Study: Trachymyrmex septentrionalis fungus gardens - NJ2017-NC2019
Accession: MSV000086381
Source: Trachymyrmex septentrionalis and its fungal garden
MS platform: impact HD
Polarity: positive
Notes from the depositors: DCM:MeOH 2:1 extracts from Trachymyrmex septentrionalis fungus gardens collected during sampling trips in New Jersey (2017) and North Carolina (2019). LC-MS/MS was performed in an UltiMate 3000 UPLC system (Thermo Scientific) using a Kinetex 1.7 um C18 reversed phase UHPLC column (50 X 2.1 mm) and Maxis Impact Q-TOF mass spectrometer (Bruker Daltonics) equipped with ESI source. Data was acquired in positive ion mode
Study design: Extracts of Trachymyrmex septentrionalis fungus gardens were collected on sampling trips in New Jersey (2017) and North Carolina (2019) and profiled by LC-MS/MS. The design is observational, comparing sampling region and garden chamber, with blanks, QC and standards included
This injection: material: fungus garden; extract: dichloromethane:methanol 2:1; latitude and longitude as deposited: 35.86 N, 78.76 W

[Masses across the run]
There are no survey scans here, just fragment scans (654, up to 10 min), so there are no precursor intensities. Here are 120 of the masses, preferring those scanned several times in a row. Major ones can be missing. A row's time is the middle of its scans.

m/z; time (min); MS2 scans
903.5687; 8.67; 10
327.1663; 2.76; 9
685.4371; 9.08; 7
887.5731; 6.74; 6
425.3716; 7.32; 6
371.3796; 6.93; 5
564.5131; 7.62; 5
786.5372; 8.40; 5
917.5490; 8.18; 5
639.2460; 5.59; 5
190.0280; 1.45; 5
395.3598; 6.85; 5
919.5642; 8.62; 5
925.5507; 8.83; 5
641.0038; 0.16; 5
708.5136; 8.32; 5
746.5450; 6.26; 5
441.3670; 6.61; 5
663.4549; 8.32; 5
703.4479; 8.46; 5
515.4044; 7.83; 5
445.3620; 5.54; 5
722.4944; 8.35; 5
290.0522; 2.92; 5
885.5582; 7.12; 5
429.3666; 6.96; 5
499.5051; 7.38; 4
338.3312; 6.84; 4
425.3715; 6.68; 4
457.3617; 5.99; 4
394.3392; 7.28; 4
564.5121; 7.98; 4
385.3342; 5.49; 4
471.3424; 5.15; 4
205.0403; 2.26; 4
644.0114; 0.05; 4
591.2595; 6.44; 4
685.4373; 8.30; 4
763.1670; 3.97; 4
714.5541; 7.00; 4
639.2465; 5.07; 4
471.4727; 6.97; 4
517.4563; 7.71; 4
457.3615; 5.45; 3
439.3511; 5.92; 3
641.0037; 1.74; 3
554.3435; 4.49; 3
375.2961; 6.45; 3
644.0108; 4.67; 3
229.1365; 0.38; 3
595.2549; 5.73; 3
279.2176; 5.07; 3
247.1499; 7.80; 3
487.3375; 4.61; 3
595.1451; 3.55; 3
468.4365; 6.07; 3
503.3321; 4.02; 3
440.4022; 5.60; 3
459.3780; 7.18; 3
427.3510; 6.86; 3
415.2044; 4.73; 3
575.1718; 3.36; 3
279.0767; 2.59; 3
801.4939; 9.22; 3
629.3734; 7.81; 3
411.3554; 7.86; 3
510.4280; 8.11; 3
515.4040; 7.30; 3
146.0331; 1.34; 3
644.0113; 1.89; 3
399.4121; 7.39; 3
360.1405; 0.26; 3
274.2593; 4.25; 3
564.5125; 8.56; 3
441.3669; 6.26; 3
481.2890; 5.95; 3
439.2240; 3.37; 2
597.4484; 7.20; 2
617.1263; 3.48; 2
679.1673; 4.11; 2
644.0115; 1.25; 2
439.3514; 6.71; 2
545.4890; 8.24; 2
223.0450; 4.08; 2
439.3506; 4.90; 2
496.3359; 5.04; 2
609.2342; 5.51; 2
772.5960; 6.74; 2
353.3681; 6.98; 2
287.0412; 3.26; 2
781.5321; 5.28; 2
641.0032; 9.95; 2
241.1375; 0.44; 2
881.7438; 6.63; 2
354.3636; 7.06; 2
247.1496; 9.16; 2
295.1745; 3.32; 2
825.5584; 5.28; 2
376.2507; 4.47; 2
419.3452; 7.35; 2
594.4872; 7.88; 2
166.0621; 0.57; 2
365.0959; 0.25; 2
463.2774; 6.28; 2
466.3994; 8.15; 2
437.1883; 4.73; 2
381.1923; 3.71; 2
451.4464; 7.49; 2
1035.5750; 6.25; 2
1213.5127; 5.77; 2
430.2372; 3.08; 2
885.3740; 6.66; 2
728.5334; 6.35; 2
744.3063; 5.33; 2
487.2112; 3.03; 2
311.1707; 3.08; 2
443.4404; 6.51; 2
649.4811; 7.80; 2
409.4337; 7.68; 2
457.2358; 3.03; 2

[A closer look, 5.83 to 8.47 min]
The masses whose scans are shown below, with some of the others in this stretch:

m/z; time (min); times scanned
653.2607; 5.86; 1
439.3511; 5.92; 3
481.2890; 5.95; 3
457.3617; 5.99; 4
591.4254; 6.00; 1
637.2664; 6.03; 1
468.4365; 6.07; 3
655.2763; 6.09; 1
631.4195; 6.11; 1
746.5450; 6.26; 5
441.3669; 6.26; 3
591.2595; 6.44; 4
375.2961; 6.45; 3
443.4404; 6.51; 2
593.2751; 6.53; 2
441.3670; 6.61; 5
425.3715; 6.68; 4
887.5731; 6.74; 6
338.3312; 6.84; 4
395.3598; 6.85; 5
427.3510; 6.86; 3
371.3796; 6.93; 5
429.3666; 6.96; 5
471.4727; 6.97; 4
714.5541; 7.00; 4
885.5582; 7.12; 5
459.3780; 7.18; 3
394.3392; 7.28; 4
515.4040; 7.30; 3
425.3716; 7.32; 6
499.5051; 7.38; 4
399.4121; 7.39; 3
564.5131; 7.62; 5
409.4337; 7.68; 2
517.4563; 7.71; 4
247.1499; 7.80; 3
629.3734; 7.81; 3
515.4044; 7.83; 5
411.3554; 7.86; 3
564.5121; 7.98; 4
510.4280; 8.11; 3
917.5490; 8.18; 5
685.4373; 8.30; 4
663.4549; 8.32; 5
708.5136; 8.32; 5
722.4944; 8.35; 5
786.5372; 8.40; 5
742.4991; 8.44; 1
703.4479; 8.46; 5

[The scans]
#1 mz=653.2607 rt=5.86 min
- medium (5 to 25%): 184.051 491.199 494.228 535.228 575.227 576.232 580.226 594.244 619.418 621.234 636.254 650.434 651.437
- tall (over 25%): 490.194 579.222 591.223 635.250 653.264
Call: Precursor loses H2O to 635.250, CH4O to 621.234.

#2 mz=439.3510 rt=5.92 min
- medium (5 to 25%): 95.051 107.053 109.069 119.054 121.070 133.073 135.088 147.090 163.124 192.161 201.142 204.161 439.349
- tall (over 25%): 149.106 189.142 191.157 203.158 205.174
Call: No annotation.

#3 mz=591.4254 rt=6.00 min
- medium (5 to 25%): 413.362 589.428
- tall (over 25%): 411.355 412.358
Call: Ion formula probably C35H59O7+. This scan alone may not settle the call. Some main peaks are unassigned, so the spectrum may be mixed.

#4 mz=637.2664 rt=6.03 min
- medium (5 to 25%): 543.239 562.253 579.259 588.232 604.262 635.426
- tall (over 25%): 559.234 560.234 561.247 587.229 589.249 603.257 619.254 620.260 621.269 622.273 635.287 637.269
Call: Ion formula probably C36H37N4O7+. The call may need more than this one scan.

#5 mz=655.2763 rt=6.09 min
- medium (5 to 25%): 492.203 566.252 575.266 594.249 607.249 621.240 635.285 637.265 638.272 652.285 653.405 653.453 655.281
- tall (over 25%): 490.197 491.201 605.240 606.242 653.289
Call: Ion formula probably C36H39N4O8+. (p = 0.67).
Fragment ions:
m/z 490.197 C27H28N3O6+
m/z 491.201 C34H25N3O+•
m/z 575.266 C35H35N4O4+ loss of CH4O4
m/z 605.240 C35H33N4O6+
m/z 637.265 C36H37N4O7+ loss of H2O
m/z 655.281 precursor

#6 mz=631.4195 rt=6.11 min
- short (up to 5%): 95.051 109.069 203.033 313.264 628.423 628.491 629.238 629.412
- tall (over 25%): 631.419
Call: Ion formula probably C35H60NaO8+. This scan alone may not settle the call.

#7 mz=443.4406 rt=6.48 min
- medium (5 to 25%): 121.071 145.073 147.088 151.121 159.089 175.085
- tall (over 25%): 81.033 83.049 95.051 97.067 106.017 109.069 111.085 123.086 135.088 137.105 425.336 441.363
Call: Small ions: 83.049 C5H7O+, 81.033 C5H5O+.

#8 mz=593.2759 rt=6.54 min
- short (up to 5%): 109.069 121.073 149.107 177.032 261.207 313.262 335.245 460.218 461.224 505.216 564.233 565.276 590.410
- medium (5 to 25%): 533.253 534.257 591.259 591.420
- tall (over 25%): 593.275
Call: Precursor loses C2H4O2 to 533.253. Small ions: 149.107 C9H13N2+.

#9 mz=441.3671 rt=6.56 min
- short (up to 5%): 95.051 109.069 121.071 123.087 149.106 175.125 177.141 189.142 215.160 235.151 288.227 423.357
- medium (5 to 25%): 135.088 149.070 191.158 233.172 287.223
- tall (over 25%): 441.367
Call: Precursor loses H2O to 423.357.

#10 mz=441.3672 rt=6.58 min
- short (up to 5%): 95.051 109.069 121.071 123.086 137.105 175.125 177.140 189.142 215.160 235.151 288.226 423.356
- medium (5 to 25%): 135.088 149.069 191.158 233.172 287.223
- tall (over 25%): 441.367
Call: Precursor loses H2O to 423.356.

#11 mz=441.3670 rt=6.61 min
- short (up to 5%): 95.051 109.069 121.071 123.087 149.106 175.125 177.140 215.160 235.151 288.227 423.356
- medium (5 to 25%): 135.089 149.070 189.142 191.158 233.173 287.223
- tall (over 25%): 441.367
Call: Precursor loses H2O to 423.356.

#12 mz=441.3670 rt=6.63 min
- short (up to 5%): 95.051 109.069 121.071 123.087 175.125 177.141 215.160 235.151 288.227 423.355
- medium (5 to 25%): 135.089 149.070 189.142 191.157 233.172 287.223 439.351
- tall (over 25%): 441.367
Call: Precursor loses H2O to 423.355.

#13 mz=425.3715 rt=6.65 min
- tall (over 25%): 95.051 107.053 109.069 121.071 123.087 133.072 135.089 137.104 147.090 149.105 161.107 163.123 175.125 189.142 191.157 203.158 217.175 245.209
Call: Small ions: 163.123 C10H15N2+, 161.107 C10H13N2+.

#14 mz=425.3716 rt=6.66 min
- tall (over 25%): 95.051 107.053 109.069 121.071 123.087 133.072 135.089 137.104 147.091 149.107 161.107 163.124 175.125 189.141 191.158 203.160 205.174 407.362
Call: Small ions: 161.107 C10H13N2+, 147.091 C9H11N2+.

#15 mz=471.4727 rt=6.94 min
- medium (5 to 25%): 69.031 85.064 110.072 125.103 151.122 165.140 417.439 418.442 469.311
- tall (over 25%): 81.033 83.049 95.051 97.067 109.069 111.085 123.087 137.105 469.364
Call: Small ions: 85.064 C5H9O+, 83.049 C5H7O+, 81.033 C5H5O+.

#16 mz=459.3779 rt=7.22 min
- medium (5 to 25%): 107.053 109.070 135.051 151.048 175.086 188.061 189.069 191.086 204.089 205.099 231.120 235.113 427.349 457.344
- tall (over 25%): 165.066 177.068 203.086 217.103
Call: Not annotated.

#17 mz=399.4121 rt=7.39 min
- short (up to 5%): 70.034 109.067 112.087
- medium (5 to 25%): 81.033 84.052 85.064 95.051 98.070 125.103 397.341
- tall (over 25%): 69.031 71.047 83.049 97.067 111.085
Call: Small ions: 85.064 C5H9O+, 83.049 C5H7O+.

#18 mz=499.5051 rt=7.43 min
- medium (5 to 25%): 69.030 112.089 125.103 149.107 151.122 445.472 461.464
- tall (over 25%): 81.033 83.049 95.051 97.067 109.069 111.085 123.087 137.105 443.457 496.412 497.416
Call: Precursor loses 3 H2O to 445.472. Small ions: 149.107 C9H13N2+, 83.049 C5H7O+.

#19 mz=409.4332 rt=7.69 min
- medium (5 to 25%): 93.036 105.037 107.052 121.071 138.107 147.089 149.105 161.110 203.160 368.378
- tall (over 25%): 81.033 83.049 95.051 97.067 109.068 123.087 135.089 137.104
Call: Small ions: 83.049 C5H7O+, 81.033 C5H5O+.

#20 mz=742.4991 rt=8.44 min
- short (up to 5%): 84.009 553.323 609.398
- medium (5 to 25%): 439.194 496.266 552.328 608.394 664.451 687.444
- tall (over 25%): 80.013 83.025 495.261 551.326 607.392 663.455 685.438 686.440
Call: Precursor loses C6H6 to 664.451. Small ions: 80.013 C4H2NO+.

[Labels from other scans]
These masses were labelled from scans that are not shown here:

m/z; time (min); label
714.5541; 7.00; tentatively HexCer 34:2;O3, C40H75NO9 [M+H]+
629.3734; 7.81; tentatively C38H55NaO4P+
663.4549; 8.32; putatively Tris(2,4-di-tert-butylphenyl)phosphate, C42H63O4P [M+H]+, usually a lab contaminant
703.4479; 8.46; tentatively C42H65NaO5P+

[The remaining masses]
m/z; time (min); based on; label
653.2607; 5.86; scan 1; unlabelled
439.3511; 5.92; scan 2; unlabelled
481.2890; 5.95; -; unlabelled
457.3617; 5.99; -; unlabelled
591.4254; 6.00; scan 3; tentatively C35H59O7+ (the spectrum may be mixed)
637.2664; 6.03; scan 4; tentatively C36H37N4O7+
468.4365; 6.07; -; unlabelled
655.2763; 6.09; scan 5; tentatively C36H39N4O8+
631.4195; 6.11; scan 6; tentatively C35H60NaO8+
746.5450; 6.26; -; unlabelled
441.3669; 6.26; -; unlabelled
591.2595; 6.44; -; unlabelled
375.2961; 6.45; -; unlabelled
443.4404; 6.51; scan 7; unlabelled
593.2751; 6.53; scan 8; unlabelled
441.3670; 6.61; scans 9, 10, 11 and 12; unlabelled
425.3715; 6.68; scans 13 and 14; unlabelled
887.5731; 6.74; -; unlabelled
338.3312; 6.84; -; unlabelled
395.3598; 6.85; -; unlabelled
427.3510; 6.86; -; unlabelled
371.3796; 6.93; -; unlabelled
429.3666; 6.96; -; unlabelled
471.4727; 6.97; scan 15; unlabelled
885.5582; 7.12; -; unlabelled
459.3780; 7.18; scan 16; unlabelled
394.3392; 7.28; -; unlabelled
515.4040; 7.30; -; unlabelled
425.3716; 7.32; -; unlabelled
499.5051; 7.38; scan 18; unlabelled
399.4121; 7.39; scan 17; unlabelled
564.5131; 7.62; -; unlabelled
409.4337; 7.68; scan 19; unlabelled
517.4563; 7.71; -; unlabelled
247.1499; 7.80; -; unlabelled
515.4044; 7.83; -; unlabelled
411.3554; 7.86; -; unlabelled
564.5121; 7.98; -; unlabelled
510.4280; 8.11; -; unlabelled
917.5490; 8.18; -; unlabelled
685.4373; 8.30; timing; probably [M+Na]+ of the molecule that gives 663.4549 (putatively Tris(2,4-di-tert-butylphenyl)phosphate), usually a lab contaminant
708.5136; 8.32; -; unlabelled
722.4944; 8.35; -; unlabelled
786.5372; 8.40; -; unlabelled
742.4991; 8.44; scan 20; unlabelled

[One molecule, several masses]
- At 8.32 min, 2 masses probably come from one molecule, putatively Tris(2,4-di-tert-butylphenyl)phosphate (C42H63O4P), usually a lab contaminant: 663.4549 [M+H]+ and 685.4373 [M+Na]+.